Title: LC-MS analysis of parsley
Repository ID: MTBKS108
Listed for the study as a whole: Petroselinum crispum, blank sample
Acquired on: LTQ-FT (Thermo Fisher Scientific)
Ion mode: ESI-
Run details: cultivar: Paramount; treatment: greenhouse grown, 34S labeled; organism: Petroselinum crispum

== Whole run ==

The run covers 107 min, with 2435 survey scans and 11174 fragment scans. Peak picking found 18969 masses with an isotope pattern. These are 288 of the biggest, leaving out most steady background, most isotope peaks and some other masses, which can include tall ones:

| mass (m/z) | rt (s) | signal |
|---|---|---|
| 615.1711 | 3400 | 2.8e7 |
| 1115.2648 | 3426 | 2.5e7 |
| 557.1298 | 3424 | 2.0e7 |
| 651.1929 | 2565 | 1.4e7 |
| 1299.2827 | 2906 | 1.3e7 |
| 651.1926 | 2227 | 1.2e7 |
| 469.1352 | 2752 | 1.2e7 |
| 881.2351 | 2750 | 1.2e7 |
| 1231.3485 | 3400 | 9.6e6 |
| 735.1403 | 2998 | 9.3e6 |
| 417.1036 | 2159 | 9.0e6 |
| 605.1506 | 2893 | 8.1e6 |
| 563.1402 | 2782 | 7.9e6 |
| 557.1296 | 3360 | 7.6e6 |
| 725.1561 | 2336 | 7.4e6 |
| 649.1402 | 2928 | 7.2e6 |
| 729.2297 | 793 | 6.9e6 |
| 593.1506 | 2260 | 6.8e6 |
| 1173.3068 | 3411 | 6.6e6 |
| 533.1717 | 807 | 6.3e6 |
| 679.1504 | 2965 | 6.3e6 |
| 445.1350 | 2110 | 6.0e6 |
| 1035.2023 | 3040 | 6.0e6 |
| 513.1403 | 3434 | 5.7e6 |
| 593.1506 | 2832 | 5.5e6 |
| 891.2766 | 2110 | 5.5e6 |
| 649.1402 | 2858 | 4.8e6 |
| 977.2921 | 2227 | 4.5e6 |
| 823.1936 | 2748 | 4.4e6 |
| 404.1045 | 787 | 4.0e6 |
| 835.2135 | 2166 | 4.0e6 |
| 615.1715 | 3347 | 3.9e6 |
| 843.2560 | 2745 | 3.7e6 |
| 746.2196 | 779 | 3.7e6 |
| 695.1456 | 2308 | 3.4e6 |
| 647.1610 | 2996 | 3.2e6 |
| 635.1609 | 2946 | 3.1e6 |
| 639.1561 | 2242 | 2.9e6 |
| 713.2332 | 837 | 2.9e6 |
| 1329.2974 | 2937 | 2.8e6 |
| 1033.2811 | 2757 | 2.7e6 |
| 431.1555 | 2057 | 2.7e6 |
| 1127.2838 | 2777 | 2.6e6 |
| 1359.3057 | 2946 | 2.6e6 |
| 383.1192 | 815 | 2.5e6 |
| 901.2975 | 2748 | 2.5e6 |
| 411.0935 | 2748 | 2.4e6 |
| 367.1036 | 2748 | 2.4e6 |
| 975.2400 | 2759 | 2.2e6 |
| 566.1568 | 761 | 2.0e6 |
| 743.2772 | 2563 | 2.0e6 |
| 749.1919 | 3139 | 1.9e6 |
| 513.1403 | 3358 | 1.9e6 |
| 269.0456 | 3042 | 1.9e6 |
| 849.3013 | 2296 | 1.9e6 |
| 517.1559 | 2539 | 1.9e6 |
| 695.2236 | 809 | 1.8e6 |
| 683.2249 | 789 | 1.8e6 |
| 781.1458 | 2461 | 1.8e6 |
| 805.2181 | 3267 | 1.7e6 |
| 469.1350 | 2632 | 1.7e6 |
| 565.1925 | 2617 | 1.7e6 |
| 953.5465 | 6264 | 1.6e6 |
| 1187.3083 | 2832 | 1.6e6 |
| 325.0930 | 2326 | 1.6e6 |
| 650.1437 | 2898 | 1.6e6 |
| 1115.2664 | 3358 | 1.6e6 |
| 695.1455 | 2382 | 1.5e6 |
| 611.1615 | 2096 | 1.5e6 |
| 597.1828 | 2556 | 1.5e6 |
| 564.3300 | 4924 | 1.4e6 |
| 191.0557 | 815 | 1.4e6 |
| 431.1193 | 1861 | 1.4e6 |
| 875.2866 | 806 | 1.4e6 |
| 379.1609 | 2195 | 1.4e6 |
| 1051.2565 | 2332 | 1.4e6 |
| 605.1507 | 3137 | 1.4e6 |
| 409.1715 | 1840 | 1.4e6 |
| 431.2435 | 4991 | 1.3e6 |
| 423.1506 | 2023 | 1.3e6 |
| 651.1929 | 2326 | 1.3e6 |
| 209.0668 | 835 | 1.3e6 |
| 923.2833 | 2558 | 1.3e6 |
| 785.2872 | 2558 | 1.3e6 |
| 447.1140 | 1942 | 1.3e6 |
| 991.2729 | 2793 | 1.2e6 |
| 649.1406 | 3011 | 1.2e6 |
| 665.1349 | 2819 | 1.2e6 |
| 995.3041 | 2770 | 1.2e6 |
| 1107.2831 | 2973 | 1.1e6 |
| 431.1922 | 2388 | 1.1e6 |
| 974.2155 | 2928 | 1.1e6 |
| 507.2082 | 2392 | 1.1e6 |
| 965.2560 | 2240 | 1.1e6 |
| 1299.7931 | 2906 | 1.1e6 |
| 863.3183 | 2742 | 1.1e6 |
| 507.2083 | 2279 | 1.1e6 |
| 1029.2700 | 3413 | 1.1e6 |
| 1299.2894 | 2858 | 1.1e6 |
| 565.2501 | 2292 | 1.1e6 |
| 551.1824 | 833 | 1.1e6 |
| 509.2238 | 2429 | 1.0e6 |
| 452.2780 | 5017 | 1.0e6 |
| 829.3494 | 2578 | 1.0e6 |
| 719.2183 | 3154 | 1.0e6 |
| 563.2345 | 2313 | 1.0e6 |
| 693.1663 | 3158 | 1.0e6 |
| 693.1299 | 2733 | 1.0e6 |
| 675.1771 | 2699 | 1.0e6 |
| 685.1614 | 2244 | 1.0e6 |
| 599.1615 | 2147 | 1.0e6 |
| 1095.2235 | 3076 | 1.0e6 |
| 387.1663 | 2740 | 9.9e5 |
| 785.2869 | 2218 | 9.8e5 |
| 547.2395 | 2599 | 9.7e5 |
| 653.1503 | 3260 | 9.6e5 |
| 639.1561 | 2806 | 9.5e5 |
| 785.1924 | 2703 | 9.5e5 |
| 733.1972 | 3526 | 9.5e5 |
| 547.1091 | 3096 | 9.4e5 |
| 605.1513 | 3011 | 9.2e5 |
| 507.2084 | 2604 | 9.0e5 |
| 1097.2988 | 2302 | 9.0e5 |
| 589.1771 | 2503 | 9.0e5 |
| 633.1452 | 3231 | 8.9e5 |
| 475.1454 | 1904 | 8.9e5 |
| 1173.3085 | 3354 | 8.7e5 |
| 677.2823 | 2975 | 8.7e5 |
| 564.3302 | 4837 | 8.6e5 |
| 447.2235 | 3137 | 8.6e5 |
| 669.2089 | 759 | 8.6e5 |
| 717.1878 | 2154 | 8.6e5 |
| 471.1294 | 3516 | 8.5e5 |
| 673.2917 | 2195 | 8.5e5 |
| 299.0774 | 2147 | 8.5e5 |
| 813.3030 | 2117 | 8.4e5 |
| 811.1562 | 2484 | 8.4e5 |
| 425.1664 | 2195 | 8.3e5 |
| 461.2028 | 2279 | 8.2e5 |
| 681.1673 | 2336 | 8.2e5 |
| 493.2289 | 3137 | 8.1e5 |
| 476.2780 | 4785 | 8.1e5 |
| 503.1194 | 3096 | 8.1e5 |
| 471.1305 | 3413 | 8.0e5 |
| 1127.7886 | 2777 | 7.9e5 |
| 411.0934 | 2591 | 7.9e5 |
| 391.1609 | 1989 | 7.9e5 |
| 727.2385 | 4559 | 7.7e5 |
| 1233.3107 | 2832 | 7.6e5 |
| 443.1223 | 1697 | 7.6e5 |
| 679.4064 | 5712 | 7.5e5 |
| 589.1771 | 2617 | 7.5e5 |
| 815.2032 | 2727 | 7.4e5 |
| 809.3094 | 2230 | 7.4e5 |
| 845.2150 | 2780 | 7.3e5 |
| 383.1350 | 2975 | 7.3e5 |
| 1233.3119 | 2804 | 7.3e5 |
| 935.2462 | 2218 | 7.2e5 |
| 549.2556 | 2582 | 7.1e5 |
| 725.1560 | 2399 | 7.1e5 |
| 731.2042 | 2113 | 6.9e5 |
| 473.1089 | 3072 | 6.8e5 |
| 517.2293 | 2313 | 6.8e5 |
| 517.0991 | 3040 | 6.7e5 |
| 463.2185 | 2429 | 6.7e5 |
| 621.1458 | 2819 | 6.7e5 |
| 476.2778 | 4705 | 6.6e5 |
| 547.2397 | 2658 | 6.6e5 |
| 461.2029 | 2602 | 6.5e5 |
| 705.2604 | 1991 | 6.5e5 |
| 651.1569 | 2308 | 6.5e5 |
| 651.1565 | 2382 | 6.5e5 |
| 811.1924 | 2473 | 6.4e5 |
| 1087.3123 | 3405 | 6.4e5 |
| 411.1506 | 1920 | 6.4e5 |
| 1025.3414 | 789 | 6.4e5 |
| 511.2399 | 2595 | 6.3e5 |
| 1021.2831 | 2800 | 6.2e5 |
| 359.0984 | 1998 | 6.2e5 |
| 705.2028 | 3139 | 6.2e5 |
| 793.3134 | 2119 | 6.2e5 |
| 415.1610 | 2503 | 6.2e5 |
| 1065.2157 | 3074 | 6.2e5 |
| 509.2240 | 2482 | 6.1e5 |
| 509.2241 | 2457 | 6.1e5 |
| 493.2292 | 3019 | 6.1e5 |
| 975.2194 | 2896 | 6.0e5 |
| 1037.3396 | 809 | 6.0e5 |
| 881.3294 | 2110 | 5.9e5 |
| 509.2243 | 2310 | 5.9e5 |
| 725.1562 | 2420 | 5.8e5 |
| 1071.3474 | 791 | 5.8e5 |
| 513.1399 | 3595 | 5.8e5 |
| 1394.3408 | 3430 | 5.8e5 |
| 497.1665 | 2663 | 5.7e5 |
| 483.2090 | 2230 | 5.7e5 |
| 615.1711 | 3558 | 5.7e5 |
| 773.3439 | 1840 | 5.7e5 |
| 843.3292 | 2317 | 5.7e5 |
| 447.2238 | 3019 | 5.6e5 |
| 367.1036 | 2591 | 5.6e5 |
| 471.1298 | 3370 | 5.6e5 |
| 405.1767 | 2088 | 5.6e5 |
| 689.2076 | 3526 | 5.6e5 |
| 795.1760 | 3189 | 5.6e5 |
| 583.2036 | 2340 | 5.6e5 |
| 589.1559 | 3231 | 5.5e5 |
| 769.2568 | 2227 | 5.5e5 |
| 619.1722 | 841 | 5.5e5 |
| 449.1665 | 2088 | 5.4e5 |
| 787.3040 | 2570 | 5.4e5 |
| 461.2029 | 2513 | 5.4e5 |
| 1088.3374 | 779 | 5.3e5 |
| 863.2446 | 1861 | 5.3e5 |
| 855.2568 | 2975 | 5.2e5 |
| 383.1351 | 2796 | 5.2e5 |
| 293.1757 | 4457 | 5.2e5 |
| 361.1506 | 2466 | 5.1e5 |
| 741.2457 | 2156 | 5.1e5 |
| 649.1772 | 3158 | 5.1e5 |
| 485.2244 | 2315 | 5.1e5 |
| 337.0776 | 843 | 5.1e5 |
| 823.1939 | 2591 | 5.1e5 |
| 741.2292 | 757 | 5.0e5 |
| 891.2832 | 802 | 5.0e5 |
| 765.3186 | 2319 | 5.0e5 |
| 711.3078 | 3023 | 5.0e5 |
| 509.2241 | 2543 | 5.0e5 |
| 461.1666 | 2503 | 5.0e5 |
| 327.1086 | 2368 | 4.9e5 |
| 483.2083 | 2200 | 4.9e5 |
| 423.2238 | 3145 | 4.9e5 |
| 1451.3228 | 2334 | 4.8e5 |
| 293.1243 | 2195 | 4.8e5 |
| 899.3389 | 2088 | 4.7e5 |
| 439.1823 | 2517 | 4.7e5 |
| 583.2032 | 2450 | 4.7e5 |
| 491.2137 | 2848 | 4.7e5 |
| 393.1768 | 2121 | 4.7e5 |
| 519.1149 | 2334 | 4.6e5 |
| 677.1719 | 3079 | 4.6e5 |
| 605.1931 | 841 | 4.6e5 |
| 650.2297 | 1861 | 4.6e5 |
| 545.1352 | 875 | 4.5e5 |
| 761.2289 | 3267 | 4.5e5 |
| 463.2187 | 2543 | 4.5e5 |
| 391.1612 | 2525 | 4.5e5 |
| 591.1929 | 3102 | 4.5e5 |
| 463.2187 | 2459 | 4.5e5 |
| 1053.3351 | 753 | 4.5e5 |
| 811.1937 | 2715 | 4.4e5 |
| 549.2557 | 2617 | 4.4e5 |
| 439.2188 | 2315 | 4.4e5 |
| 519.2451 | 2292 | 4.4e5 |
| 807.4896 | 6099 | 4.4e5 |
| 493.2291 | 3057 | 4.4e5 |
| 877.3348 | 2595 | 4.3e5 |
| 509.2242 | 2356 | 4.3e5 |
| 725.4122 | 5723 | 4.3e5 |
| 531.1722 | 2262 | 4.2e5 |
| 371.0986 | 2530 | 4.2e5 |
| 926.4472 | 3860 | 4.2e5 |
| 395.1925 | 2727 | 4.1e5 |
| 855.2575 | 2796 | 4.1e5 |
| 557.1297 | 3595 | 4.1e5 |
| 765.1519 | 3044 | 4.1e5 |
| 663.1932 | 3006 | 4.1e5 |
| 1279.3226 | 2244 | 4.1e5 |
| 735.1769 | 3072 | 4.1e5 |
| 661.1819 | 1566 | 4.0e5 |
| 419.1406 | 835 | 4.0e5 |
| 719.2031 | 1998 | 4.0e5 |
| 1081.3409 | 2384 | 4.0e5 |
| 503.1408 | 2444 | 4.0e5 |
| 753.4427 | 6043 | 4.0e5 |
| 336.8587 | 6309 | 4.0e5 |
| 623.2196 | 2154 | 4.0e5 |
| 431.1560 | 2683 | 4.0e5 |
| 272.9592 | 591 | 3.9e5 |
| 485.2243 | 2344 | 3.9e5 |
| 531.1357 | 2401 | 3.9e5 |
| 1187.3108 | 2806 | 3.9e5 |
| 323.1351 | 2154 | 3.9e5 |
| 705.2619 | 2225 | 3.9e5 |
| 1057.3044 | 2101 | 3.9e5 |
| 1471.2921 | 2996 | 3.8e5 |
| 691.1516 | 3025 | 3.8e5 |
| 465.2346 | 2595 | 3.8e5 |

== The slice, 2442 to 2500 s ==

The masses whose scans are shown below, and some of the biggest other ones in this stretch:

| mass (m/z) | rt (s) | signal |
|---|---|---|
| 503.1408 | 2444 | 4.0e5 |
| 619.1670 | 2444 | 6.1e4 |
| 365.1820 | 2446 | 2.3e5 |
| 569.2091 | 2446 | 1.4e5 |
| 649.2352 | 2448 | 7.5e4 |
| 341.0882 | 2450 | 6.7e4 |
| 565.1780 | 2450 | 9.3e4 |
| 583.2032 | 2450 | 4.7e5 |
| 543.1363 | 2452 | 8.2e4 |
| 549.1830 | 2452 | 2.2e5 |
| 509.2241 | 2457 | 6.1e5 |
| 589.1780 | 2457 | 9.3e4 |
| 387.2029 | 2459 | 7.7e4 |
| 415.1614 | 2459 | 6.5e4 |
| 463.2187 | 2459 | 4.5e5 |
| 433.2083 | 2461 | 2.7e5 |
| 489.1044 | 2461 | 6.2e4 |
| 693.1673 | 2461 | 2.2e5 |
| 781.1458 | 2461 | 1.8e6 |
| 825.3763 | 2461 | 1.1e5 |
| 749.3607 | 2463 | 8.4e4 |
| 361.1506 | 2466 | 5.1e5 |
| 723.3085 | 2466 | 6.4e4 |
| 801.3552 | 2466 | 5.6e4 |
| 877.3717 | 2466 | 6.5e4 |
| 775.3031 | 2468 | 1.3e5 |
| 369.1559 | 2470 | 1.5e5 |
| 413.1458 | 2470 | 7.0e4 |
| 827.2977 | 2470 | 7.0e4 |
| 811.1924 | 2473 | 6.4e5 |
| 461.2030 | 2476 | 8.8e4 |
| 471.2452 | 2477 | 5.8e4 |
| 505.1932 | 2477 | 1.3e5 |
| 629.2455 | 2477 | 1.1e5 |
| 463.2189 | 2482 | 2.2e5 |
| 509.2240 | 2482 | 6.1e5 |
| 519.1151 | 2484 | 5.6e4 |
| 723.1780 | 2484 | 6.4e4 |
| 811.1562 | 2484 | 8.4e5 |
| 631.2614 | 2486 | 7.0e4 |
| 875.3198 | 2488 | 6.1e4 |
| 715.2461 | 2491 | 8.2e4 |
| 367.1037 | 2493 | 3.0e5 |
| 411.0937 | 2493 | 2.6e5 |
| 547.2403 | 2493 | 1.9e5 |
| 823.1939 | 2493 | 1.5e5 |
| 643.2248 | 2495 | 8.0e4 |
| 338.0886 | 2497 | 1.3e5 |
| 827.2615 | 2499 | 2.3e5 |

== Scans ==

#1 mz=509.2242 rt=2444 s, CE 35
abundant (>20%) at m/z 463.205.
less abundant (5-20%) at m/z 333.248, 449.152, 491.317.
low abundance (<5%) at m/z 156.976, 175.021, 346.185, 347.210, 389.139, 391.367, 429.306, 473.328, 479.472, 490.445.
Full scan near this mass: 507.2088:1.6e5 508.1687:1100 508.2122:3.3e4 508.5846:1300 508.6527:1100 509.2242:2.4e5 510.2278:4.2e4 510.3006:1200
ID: Best ion formula, uncertain: C22H37O13-. This ion alone may not settle the call. Much of the strong signal is not assigned to this ion.

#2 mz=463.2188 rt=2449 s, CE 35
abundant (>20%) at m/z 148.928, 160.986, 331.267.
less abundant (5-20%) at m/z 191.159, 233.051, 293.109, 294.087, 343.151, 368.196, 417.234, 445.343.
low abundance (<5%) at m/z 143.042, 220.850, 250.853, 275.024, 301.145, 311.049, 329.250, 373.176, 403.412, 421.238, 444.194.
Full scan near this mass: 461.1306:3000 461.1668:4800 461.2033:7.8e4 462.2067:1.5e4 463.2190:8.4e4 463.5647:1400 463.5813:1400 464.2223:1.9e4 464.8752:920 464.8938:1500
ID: The ion is C21H35O11-. A better scan would help confirm this. Much of the strong signal is not assigned to this ion.

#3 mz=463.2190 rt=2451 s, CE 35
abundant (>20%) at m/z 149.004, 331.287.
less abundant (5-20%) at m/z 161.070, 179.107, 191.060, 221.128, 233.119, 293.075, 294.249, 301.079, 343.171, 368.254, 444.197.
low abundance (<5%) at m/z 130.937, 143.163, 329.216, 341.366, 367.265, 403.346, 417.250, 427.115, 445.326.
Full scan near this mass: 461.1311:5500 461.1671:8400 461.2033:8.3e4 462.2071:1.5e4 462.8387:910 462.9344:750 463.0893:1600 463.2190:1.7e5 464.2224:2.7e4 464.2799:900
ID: The ion is C21H35O11-. A better scan would help confirm this. Much of the strong signal is not assigned to this ion.

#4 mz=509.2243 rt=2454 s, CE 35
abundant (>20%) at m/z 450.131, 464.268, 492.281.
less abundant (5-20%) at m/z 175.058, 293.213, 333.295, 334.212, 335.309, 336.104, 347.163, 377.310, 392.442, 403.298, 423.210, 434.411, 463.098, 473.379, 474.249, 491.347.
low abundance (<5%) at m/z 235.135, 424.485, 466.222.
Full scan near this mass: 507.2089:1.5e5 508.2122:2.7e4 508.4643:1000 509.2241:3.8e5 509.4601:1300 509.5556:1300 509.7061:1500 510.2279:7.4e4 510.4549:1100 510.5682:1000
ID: Best ion formula, uncertain: C22H37O13-. This ion alone may not settle the call. Much of the strong signal is not assigned to this ion.

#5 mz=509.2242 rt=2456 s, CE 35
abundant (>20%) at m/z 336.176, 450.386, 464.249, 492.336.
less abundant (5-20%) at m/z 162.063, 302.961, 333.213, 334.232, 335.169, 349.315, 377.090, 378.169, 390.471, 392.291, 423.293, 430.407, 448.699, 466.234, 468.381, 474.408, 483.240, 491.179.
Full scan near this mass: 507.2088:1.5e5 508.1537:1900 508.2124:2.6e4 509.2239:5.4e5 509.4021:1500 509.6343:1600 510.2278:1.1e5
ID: Best ion formula, uncertain: C22H37O13-. This ion alone may not settle the call. Much of the strong signal is not assigned to this ion.

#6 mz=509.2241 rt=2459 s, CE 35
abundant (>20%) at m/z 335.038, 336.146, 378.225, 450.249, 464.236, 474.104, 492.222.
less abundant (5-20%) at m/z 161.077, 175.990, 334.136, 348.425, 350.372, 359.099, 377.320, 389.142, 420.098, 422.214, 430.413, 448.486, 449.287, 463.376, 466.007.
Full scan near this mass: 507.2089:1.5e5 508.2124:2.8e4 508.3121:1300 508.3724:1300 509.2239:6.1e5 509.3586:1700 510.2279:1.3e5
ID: The ion is C22H37O13-. A better scan would help confirm this. Much of the strong signal is not assigned to this ion.

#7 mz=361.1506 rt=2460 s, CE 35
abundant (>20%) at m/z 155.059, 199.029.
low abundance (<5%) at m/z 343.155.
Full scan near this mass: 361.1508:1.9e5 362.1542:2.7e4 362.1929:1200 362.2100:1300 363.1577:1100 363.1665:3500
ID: The ion is C16H25O9-. A better scan would help confirm this. Much of the strong signal is not assigned to this ion.

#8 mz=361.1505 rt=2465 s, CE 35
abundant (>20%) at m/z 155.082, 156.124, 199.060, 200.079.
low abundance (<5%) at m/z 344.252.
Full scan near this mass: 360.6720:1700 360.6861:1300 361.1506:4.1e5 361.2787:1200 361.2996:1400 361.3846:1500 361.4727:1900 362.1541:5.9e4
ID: The ion is C16H25O9-. A better scan would help confirm this. Much of the strong signal is not assigned to this ion.

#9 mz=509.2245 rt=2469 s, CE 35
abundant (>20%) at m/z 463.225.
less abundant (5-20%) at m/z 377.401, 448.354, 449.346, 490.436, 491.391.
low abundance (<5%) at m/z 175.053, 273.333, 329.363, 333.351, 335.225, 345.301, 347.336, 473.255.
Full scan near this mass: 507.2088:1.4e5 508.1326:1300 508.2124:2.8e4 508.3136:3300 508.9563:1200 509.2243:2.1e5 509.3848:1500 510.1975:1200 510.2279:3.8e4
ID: The ion is C22H37O13-. A better scan would help confirm this.

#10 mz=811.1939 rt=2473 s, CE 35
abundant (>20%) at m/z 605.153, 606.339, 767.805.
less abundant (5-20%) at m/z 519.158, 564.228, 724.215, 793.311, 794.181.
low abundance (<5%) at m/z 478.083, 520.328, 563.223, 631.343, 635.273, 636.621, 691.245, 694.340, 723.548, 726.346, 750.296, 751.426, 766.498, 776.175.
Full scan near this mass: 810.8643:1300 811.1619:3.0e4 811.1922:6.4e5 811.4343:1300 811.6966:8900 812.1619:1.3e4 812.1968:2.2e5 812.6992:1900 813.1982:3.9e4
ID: Best ion formula, uncertain: C35H39O22-. Much of the strong signal is not assigned to this ion.

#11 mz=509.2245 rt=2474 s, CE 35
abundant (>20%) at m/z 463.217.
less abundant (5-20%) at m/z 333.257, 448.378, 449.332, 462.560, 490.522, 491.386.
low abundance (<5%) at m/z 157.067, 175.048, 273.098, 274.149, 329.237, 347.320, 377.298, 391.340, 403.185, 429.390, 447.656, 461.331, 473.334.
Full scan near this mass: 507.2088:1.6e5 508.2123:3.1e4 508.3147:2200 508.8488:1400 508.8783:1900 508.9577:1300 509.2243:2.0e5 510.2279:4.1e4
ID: The ion is C22H37O13-. A better scan would help confirm this.
Fragment ions: m/z 463.217 C21H35O11-

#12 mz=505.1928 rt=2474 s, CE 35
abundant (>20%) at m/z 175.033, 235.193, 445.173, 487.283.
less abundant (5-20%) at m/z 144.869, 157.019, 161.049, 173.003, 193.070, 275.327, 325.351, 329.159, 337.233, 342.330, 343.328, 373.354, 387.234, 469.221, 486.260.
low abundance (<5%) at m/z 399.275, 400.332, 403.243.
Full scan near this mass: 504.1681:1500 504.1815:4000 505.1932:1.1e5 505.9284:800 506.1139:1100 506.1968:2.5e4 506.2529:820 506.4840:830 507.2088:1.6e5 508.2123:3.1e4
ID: Best ion formula, uncertain: C22H33O13-. Much of the strong signal is not assigned to this ion.

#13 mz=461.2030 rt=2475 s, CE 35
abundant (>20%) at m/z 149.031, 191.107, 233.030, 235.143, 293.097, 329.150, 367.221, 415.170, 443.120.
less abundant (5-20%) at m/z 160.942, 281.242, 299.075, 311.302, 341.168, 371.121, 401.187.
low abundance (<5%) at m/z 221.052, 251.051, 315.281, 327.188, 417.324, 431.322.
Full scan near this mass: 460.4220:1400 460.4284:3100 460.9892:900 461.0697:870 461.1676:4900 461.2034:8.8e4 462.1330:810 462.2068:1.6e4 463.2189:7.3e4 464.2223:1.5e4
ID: Best ion formula, uncertain: C21H33O11-. A better scan would help confirm this. Much of the strong signal is not assigned to this ion.

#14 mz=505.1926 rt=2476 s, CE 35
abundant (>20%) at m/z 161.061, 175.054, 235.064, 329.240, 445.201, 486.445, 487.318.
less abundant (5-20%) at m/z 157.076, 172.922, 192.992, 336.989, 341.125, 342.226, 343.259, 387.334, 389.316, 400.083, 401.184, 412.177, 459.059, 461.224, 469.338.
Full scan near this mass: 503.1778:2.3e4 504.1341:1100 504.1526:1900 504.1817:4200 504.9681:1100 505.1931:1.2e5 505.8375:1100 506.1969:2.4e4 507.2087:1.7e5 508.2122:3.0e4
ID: Best ion formula, uncertain: C22H33O13-. A better scan would help confirm this. Much of the strong signal is not assigned to this ion.

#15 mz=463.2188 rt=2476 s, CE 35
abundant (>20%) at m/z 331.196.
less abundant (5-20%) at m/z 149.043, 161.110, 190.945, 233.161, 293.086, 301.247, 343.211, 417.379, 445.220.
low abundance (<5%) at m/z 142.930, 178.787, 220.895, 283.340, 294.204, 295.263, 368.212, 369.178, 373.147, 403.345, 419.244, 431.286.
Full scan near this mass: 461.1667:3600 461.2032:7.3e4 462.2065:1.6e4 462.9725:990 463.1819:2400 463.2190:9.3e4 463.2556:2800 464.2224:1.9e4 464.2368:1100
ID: Best ion formula, uncertain: C21H35O11-. This ion alone may not settle the call.

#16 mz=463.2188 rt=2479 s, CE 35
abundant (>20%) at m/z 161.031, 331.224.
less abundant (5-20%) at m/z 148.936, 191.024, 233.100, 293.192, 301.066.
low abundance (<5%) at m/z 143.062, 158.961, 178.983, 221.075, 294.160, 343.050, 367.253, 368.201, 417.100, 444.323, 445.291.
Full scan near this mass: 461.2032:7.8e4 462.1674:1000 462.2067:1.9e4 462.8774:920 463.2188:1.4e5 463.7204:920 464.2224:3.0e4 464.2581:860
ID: Best ion formula, uncertain: C21H35O11-. This ion alone may not settle the call. Much of the strong signal is not assigned to this ion.

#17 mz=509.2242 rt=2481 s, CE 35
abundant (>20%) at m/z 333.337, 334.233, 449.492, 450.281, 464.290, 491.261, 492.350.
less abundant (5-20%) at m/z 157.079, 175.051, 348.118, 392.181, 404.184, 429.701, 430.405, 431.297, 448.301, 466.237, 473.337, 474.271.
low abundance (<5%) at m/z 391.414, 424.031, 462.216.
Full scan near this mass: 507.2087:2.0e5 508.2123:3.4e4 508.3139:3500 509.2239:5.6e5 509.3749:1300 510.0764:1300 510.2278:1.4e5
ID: The ion is C22H37O13-. A better scan would help confirm this. Much of the strong signal is not assigned to this ion.

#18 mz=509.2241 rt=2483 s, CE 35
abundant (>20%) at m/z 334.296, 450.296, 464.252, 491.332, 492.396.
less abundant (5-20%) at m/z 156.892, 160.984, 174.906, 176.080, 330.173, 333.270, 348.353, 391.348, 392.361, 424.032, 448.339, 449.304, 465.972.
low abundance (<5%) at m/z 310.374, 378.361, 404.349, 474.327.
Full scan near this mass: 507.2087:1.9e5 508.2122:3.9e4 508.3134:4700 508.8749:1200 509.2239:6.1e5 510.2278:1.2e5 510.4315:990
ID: The ion is C22H37O13-. A better scan would help confirm this. Much of the strong signal is not assigned to this ion.

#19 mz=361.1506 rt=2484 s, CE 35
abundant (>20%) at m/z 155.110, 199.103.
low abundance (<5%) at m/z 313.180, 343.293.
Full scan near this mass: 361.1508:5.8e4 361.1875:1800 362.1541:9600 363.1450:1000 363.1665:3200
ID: C16H25O9-; most likely C16H26O9 as [M-H]-. No structure assigned.

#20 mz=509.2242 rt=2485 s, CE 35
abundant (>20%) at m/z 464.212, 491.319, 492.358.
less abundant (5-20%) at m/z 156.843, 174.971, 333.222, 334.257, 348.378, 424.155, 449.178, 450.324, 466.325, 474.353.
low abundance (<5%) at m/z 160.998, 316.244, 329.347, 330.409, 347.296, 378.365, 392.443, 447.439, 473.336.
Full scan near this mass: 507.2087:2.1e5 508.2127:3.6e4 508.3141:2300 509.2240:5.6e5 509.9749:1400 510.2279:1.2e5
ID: The ion is C22H37O13-. A better scan would help confirm this. Much of the strong signal is not assigned to this ion.

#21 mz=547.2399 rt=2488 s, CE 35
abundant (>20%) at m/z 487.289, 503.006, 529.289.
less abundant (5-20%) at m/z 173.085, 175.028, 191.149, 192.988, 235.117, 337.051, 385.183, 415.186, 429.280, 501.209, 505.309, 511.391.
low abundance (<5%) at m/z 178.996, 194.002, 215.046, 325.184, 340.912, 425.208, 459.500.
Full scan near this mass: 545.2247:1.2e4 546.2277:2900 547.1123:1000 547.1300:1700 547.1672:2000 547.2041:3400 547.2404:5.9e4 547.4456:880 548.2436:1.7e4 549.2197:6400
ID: Best ion formula, uncertain: C25H39O13-. A better scan would help confirm this. Much of the strong signal is not assigned to this ion.

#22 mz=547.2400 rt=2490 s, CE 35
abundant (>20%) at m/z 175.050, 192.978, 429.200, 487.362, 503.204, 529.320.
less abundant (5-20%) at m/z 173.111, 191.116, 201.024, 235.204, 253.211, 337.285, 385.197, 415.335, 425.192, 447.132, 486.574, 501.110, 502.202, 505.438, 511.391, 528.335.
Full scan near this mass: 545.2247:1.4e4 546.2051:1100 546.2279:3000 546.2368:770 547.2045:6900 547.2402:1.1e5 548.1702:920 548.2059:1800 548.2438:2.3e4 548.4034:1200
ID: Best ion formula, uncertain: C25H39O13-. A better scan would help confirm this. Much of the strong signal is not assigned to this ion.

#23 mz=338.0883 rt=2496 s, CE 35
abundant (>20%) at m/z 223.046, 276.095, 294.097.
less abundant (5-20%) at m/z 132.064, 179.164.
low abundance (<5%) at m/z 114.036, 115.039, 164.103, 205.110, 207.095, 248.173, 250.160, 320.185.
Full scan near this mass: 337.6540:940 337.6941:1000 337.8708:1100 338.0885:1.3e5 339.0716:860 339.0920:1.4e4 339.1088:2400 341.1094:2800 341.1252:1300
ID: Tentative formulas, best first: C15H16NO8- 0.89. Top candidate: [M-H]- of C15H17NO8. Assuming C15H16NO8-: assigned product ions: 294.097 C14H16NO6-, 223.046 C7H11O8-. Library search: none.

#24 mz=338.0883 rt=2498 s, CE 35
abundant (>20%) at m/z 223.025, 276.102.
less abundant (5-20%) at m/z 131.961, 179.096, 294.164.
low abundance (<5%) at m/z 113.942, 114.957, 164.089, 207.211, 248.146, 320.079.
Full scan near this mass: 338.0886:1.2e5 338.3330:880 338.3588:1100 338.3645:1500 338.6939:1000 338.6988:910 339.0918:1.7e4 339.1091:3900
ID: Tentative formulas, best first: C16H20NO3S2- 0.20. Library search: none.

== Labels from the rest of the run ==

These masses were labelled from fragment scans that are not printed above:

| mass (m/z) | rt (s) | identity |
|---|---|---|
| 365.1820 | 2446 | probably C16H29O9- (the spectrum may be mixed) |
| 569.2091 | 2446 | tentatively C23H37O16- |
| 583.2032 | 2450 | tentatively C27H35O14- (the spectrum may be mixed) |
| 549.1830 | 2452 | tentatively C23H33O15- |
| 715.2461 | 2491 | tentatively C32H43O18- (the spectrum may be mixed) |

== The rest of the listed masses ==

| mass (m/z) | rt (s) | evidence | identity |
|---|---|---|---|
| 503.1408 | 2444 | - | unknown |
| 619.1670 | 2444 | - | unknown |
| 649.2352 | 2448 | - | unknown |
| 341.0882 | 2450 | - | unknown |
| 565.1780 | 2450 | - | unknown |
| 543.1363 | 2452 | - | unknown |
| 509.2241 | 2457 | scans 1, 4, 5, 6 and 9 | tentatively C22H37O13- (the spectrum may be mixed) |
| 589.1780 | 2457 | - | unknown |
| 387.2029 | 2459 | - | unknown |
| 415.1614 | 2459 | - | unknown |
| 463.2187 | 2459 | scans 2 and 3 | probably C21H35O11- (the spectrum may be mixed) |
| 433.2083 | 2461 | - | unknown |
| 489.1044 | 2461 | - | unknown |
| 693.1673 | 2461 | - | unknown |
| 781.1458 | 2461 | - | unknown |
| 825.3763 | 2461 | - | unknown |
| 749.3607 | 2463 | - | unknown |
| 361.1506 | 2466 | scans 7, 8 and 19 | probably C16H26O9 [M-H]- |
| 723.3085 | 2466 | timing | probably [2M-H]- of the molecule that gives 361.1506 (C16H26O9) |
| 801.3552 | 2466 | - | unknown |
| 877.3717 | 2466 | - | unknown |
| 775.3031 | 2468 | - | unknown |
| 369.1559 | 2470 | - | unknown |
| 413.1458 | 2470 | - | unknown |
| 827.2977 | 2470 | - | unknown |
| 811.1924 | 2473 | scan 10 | tentatively C35H39O22- (the spectrum may be mixed) |
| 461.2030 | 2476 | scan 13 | tentatively C21H33O11- (the spectrum may be mixed) |
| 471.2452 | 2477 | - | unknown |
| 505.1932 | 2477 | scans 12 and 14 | tentatively C22H33O13- (the spectrum may be mixed) |
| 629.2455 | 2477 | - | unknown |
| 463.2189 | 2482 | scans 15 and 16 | tentatively C21H35O11- |
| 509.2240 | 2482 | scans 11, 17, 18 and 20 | probably C22H37O13- |
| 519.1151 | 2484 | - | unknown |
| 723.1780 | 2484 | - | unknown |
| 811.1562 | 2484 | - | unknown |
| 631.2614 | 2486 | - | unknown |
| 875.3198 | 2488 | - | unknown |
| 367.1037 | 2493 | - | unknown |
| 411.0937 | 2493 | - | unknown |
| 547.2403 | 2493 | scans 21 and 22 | tentatively C25H39O13- (the spectrum may be mixed) |
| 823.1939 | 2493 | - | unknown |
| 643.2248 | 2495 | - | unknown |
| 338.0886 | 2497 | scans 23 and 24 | unknown |
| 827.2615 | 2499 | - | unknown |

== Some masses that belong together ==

- At 2466 s, 2 masses probably come from one molecule, C16H26O9: 361.1506 [M-H]- and 723.3085 [2M-H]-.